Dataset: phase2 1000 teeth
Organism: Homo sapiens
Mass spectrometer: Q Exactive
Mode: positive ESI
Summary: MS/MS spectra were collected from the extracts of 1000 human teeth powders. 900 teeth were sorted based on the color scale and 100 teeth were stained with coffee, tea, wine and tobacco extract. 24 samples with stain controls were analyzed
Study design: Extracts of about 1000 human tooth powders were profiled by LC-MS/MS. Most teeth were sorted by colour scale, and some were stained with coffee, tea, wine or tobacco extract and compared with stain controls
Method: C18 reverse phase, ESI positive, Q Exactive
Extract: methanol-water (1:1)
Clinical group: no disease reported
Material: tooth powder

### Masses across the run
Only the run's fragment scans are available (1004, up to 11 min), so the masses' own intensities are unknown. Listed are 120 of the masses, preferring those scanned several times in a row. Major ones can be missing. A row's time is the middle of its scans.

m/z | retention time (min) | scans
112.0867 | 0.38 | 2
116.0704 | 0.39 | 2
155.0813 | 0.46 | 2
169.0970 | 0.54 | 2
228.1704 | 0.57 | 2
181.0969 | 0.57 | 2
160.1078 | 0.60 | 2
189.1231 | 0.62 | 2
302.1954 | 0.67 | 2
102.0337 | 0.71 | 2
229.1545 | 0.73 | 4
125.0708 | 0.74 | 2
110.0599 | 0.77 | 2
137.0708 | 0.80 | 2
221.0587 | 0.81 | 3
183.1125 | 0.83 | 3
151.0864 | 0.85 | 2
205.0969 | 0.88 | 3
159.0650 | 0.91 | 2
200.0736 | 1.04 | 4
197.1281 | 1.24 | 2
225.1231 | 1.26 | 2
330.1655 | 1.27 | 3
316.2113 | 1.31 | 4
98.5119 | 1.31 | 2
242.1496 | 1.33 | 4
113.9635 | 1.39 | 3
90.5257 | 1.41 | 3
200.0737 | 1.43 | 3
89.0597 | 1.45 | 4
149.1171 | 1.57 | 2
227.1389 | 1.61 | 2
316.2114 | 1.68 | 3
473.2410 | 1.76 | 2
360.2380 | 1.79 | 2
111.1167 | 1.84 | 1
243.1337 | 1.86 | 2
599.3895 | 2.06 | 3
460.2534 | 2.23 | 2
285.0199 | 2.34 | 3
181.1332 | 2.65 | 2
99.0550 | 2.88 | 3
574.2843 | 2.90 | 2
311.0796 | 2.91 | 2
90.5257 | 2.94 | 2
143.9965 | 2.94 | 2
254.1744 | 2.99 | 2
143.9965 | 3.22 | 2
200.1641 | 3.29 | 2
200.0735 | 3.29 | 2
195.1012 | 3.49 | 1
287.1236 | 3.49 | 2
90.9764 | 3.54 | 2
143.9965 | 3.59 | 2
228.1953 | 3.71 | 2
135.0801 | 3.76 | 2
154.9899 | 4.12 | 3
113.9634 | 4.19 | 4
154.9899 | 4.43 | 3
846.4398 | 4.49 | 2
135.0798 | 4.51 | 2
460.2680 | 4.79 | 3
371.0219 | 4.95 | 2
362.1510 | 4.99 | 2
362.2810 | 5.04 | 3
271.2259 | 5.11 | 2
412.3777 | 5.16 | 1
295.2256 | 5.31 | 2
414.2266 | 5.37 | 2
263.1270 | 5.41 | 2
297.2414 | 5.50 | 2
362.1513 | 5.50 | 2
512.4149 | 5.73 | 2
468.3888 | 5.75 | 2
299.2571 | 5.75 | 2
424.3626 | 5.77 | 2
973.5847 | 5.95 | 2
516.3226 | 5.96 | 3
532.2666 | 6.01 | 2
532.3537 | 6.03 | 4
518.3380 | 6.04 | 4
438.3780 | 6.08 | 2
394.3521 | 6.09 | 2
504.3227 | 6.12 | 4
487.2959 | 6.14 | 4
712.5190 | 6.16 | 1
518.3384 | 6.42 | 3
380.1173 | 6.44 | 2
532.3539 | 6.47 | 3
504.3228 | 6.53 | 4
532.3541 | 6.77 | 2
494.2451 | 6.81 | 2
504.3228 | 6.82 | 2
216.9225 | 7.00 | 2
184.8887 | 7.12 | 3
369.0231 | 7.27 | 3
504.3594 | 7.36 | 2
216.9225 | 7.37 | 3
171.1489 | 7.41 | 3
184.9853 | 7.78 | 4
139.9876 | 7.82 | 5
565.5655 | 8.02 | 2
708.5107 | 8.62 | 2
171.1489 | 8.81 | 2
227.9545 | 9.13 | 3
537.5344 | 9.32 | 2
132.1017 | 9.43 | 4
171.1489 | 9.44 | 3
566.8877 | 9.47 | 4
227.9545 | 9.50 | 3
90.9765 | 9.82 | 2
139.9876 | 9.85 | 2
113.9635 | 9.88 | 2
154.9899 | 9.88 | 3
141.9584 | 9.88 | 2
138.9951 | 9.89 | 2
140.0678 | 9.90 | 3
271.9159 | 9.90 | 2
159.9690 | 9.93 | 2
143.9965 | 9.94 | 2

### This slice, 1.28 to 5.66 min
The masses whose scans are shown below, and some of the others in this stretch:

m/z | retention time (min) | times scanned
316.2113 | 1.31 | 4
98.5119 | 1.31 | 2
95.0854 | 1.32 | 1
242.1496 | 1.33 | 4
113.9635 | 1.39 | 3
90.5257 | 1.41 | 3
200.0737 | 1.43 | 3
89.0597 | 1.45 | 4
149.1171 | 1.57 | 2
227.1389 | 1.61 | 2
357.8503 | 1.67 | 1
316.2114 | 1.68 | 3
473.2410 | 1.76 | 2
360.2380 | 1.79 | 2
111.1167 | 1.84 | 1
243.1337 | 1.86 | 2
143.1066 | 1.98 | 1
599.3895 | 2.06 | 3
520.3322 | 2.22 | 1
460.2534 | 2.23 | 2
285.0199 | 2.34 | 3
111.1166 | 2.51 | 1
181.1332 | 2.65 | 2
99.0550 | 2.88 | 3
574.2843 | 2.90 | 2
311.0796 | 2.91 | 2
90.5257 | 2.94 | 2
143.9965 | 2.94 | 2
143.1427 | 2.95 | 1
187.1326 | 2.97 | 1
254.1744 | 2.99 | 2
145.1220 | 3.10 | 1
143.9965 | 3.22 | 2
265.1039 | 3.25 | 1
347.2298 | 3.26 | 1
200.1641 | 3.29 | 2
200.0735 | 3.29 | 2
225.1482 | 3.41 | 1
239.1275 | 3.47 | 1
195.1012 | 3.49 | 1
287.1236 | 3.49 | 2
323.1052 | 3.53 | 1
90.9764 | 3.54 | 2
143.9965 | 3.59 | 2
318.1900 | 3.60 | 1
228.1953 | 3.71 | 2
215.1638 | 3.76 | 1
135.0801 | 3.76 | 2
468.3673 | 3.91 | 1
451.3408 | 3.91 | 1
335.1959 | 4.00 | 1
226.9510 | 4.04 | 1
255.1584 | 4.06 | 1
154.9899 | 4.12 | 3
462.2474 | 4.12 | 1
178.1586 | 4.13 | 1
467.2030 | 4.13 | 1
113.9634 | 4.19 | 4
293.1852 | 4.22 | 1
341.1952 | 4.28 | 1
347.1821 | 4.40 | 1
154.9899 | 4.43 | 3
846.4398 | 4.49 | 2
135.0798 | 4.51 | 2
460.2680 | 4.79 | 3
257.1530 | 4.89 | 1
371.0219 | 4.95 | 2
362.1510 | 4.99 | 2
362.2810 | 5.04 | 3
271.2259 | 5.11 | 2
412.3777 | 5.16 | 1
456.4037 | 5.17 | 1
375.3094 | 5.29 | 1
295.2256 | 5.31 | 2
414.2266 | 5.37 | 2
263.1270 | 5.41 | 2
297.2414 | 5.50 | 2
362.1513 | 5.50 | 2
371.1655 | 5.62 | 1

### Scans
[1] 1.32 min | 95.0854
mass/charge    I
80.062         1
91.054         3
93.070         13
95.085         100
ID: Ion formula C7H11+; adduct and structure open.

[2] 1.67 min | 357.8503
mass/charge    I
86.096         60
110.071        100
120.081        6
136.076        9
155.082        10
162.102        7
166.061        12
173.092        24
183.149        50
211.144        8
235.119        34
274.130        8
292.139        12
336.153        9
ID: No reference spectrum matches. Formula: undetermined. Low-mass fragments fit 155.082 C7H11N2O2+, 136.076 C8H10NO+, 120.081 C8H10N+, 110.071 C5H8N3+, 86.096 C5H12N+. Possible markers: 110.071 (histidine immonium), 86.096 (leucine or isoleucine immonium).

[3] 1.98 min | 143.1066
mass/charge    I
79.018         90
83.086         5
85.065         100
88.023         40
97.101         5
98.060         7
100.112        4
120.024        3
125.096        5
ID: Likely formula C8H14O2 ([M+H]+, ion C8H15O2+). Much of the strong signal is not assigned to this ion.

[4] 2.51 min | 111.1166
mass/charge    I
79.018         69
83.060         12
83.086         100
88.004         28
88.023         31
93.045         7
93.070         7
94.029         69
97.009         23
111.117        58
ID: Best ion formula, uncertain: C8H15+. May be an in-source fragment.

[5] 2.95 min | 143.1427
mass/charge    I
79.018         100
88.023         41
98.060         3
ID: Best ion formula, uncertain: C9H19O+. Much of the strong signal is not assigned to this ion.

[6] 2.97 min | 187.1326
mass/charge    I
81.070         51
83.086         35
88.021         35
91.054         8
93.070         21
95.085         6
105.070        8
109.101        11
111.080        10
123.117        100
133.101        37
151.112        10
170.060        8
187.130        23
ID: Likely formula C10H18O3 ([M+H]+, ion C10H19O3+).
Fragment ions:
- m/z 151.112 C10H15O+ loss of 2 H2O
- m/z 133.101 C10H13+ loss of 3 H2O
- m/z 123.117 C9H15+ loss of CH2O2 + H2O
- m/z 111.080 C7H11O+ loss of C3H8O2
- m/z 109.101 C8H13+ loss of C2H6O3
- m/z 105.070 C8H9+
- m/z 95.085 C7H11+ loss of C3H8O3
- m/z 93.070 C7H9+
- m/z 91.054 C7H7+
- m/z 83.086 C6H11+
- m/z 81.070 C6H9+

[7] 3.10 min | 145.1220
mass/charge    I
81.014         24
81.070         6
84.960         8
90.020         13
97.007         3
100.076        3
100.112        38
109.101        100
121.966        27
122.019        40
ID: Likely formula C8H16O2 ([M+H]+, ion C8H17O2+). Much of the strong signal is not assigned to this ion.

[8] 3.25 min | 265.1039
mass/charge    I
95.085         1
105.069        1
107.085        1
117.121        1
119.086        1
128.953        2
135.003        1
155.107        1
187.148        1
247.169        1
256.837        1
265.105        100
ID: Ion formula C12H18NaO5+; adduct and structure open. A better scan would help confirm this.

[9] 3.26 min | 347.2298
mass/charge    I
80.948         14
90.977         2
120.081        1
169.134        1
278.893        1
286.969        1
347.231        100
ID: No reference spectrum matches. Formula: undetermined. Low-mass fragments fit 169.134 C9H17N2O+, 120.081 C8H10N+.

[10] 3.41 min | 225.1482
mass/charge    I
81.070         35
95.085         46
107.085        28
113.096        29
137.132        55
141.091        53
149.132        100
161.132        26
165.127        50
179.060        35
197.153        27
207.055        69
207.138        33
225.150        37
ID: Ion formula C13H21O3+; adduct and structure open.
Fragment ions:
- m/z 225.150 C13H21O3+ precursor
- m/z 207.138 C13H19O2+ loss of H2O
- m/z 197.153 C12H21O2+ loss of CO
- m/z 165.127 C11H17O+ loss of C2H4O2
- m/z 161.132 C12H17+ loss of CH2O2 + H2O
- m/z 149.132 C11H17+ loss of C2H4O3
- m/z 141.091 C8H13O2+ loss of C5H8O
- m/z 137.132 C10H17+ loss of C3H4O3
- m/z 113.096 C7H13O+
- m/z 107.085 C8H11+
- m/z 95.085 C7H11+
- m/z 81.070 C6H9+

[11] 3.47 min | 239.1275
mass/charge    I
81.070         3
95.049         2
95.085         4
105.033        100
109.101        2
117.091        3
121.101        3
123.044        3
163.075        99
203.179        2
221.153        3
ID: Likely formula C13H18O4 ([M+H]+, ion C13H19O4+).
Fragment ions:
- m/z 163.075 C10H11O2+ loss of C3H8O2
- m/z 105.033 C7H5O+

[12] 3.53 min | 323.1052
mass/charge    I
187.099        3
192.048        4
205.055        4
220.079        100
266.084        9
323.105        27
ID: Likely formula C15H18N2O4S ([M+H]+, ion C15H19N2O4S+).
Fragment ions:
- m/z 323.105 C15H19N2O4S+ precursor
- m/z 266.084 C13H16NO3S+ loss of C2H3NO
- m/z 220.079 C12H14NOS+

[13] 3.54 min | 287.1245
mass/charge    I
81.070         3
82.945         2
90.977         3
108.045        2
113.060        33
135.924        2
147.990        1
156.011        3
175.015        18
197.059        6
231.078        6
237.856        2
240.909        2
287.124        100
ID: Likely formula C15H20O4 ([M+Na]+, ion C15H20NaO4+).
Fragment ions:
- m/z 287.124 C15H20NaO4+ precursor
- m/z 113.060 C6H9O2+
- m/z 81.070 C6H9+

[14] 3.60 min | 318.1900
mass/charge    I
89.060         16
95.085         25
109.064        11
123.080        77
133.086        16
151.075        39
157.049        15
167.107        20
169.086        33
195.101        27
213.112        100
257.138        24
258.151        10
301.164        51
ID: Likely formula C15H24O6 ([M+NH4]+, ion C15H28NO6+).
Fragment ions:
- m/z 301.164 C15H25O6+ loss of NH3
- m/z 257.138 C13H21O5+ loss of C2H7NO
- m/z 213.112 C11H17O4+
- m/z 169.086 C9H13O3+
- m/z 167.107 C10H15O2+
- m/z 157.049 C7H9O4+
- m/z 151.075 C9H11O2+
- m/z 133.086 C6H13O3+
- m/z 123.080 C8H11O+
- m/z 109.064 C7H9O+
- m/z 95.085 C7H11+
- m/z 89.060 C4H9O2+

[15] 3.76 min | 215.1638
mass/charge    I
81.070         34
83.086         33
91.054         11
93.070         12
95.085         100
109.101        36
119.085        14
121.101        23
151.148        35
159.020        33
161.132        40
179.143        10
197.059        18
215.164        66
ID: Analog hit: 3-Hydroxydecanoic acid | CCCCCCCC(O)CC(=O)O | [M+H]+ | delta +26.0157 | +C2H2. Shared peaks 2, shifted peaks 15. Likely C12H22O3, observed as [M+H]+. The scaffold is a hypothesis.
Fragment ions:
- m/z 215.164 C12H23O3+ precursor
- m/z 179.143 C12H19O+ loss of 2 H2O
- m/z 161.132 C12H17+ loss of 3 H2O
- m/z 121.101 C9H13+
- m/z 119.085 C9H11+
- m/z 109.101 C8H13+
- m/z 95.085 C7H11+
- m/z 93.070 C7H9+
- m/z 91.054 C7H7+
- m/z 83.086 C6H11+
- m/z 81.070 C6H9+

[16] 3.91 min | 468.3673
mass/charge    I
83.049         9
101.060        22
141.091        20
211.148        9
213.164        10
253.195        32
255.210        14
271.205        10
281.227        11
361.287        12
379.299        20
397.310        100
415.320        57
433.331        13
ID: Formula C27H46O5, ion [M+NH4]+. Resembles trihydroxycholestanoic acid (C12CCC(C(C)CCCC(C)C(=O)O)C1(C)C(O)CC1C2C(O)CC2CC(O)CCC21C) but not peak for peak; possibly an isomer.
Fragment ions:
- m/z 433.331 C27H45O4+ loss of H2O + NH3
- m/z 415.320 C27H43O3+ loss of 2 H2O + NH3
- m/z 397.310 C27H41O2+
- m/z 379.299 C27H39O+
- m/z 255.210 C19H27+
- m/z 253.195 C19H25+
- m/z 213.164 C16H21+

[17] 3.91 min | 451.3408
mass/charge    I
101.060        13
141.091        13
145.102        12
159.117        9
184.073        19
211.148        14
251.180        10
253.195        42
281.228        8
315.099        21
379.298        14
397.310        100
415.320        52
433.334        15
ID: Elutes with scan 16, and the two masses fit one molecule, C27H46O5, as [M+NH4]+ there and [M+H]+ here. So this ion is probably C27H47O5+.
Fragment ions:
- m/z 415.320 C27H43O3+ loss of 2 H2O
- m/z 397.310 C27H41O2+ loss of 3 H2O
- m/z 379.298 C27H39O+
- m/z 211.148 C16H19+
- m/z 159.117 C12H15+
- m/z 145.102 C11H13+
- m/z 141.091 C8H13O2+
- m/z 101.060 C5H9O2+

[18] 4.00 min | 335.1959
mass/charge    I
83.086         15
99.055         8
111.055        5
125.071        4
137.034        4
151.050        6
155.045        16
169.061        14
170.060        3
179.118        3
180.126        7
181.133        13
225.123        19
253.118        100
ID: Likely formula C18H26N2O4 ([M+H]+, ion C18H27N2O4+).
Fragment ions:
- m/z 253.118 C12H17N2O4+ loss of C6H10
- m/z 225.123 C11H17N2O3+
- m/z 181.133 C10H17N2O+
- m/z 169.061 C7H9N2O3+
- m/z 155.045 C6H7N2O3+
- m/z 151.050 C7H7N2O2+
- m/z 111.055 C5H7N2O+
- m/z 99.055 C4H7N2O+
- m/z 83.086 C6H11+

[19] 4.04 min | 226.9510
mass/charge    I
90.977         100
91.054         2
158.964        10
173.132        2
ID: Likely salt cluster ion.

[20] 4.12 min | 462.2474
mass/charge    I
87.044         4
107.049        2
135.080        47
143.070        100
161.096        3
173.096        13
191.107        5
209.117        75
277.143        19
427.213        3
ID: Likely formula C25H32O7 ([M+NH4]+, ion C25H36NO7+). Class: Benzene and substituted derivatives.
Ranked candidates for C25H32O7 [M+NH4]+:
- C=C(C)C(=O)OCC(O)COc1ccc(C(C)(C)c2ccc(OCC(O)CO)cc2)cc1 (in silico) (0.23)
- none of these (0.77)
Fragment ions:
- m/z 277.143 C16H21O4+
- m/z 209.117 C12H17O3+
- m/z 191.107 C12H15O2+
- m/z 173.096 C12H13O+
- m/z 143.070 C7H11O3+
- m/z 135.080 C9H11O+

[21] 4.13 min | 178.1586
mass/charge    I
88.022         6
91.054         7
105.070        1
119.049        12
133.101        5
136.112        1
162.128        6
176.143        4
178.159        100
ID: Best ion formula, uncertain: C12H20N+.

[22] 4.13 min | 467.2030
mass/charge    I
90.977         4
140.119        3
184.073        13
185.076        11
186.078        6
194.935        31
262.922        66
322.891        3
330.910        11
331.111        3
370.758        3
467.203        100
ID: Comes out with scan 20, and together they fit one molecule, C25H32O7, as [M+NH4]+ there and [M+Na]+ here. So this ion is probably C25H32NaO7+.

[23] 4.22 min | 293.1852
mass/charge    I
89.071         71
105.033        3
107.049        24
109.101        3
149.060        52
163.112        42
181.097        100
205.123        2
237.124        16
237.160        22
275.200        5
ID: Likely formula C16H24N2O3 ([M+H]+, ion C16H25N2O3+).
Ranked candidates for C16H24N2O3 [M+H]+:
- CCC(=O)NNC(=O)CCc1ccc(O)c(C(C)(C)C)c1 (in silico) (0.19)
- none of these (0.81)
Fragment ions:
- m/z 237.160 C13H21N2O2+ loss of C3H4O
- m/z 237.124 C12H17N2O3+ loss of C4H8
- m/z 181.097 C9H13N2O2+
- m/z 163.112 C11H15O+
- m/z 149.060 C9H9O2+
- m/z 107.049 C7H7O+
- m/z 89.071 C3H9N2O+

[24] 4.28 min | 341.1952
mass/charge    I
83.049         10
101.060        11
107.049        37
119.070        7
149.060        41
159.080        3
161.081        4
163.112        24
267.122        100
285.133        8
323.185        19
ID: Ion formula C18H29O6+; adduct and structure open.
Fragment ions:
- m/z 323.185 C18H27O5+ loss of H2O
- m/z 285.133 C14H21O6+ loss of C4H8
- m/z 267.122 C14H19O5+ loss of C4H10O
- m/z 163.112 C11H15O+
- m/z 149.060 C9H9O2+
- m/z 119.070 C5H11O3+
- m/z 107.049 C7H7O+
- m/z 101.060 C5H9O2+
- m/z 83.049 C5H7O+

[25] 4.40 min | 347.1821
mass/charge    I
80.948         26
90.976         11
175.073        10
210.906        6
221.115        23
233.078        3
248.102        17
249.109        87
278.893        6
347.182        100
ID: Best ion formula, uncertain: C18H28NaO5+.
Fragment ions:
- m/z 347.182 C18H28NaO5+ precursor
- m/z 249.109 C12H18NaO4+ loss of C6H10O
- m/z 248.102 C12H17NaO4+•
- m/z 221.115 C11H18NaO3+
- m/z 175.073 C9H12NaO2+

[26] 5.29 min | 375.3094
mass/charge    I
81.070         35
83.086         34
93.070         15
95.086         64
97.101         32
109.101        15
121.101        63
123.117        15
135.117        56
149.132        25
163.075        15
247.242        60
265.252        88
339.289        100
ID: Likely the lipid MG 18:0;O (C21H42O5, [M+H]+).
Fragment ions:
- m/z 339.289 C21H39O3+ loss of 2 H2O
- m/z 265.252 C18H33O+
- m/z 247.242 C18H31+
- m/z 149.132 C11H17+
- m/z 135.117 C10H15+
- m/z 123.117 C9H15+
- m/z 121.101 C9H13+
- m/z 109.101 C8H13+
- m/z 97.101 C7H13+
- m/z 95.086 C7H11+
- m/z 93.070 C7H9+
- m/z 83.086 C6H11+
- m/z 81.070 C6H9+

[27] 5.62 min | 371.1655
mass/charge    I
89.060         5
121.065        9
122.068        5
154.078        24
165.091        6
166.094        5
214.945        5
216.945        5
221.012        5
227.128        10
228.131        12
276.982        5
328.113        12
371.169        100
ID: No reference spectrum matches. Formula: undetermined. Low-mass fragments fit 121.065 C8H9O+, 89.060 C4H9O2+. Possible markers: 89.060 (polyethylene glycol unit).

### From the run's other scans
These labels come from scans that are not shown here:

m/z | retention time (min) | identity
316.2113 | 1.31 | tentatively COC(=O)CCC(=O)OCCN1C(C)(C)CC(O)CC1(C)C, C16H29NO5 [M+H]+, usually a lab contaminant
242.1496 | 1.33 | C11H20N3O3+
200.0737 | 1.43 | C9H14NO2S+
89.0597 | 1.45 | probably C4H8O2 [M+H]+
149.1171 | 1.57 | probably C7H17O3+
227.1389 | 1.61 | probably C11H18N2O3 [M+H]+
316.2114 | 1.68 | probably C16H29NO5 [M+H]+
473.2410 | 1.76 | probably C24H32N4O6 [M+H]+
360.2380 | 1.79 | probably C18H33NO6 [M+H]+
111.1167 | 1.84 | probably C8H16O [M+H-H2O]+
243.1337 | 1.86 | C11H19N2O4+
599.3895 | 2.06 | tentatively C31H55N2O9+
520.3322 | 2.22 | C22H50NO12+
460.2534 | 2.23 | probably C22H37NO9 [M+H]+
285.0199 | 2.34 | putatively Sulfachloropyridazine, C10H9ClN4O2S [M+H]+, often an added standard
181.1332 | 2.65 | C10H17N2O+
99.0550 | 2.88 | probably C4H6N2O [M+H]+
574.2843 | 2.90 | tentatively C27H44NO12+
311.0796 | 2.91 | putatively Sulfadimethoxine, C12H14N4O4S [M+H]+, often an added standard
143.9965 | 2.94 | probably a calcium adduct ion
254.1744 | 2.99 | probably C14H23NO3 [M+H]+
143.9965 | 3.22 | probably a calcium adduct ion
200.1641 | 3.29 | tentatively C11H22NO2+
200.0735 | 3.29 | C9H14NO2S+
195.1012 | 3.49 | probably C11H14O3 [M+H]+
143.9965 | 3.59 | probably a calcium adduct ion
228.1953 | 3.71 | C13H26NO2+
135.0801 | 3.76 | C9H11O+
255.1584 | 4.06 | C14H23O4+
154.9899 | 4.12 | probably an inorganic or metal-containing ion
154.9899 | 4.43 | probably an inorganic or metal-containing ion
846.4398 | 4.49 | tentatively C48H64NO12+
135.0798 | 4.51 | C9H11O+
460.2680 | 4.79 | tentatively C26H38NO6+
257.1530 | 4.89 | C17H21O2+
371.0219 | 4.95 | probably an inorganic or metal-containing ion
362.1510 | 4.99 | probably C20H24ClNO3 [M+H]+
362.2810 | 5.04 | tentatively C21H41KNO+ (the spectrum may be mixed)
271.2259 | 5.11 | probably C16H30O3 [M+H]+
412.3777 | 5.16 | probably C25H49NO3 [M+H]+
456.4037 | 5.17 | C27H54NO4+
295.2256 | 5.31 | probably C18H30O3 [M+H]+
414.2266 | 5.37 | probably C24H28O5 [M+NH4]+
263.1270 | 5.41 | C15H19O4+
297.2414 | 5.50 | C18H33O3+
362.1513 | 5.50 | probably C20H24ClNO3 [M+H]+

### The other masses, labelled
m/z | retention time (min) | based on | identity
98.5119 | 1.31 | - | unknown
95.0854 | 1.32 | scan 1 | probably C7H11+
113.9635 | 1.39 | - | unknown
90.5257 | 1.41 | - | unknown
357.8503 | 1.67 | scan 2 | unknown
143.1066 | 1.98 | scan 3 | probably C8H14O2 [M+H]+ (the spectrum may be mixed)
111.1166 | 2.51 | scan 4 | tentatively C8H15+
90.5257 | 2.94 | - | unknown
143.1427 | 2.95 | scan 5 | tentatively C9H19O+ (the spectrum may be mixed)
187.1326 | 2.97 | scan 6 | probably C10H18O3 [M+H]+
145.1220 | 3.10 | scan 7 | probably C8H16O2 [M+H]+ (the spectrum may be mixed)
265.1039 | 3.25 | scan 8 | probably C12H18NaO5+
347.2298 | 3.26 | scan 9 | unknown
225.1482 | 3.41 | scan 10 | C13H21O3+
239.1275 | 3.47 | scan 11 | probably C13H18O4 [M+H]+
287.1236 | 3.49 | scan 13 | probably C15H20O4 [M+Na]+
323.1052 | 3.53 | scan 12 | probably C15H18N2O4S [M+H]+
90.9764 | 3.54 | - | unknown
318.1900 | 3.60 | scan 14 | probably C15H24O6 [M+NH4]+
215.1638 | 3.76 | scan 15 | probably C12H22O3 [M+H]+
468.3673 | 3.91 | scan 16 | tentatively trihydroxycholestanoic acid or an isomer, C27H46O5 [M+NH4]+
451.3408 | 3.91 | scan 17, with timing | probably [M+H]+ of the molecule that gives 468.3673 (tentatively trihydroxycholestanoic acid or an isomer)
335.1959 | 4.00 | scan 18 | probably C18H26N2O4 [M+H]+
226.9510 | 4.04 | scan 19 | probably a salt cluster ion
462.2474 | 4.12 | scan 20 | probably C25H32O7 [M+NH4]+
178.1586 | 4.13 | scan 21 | tentatively C12H20N+
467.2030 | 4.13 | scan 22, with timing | probably [M+Na]+ of the molecule that gives 462.2474 (C25H32O7)
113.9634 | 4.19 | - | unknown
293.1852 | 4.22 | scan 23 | probably C16H24N2O3 [M+H]+
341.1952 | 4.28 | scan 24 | C18H29O6+
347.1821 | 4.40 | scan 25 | tentatively C18H28NaO5+
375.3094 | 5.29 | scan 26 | likely MG 18:0;O, C21H42O5 [M+H]+
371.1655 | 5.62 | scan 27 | unknown

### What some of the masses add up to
- At 3.91 min, 2 masses probably come from one molecule, tentatively trihydroxycholestanoic acid or an isomer (C27H46O5): 468.3673 [M+NH4]+ and 451.3408 [M+H]+.
- At 4.12 min, 2 masses probably come from one molecule, C25H32O7: 462.2474 [M+NH4]+ and 467.2030 [M+Na]+.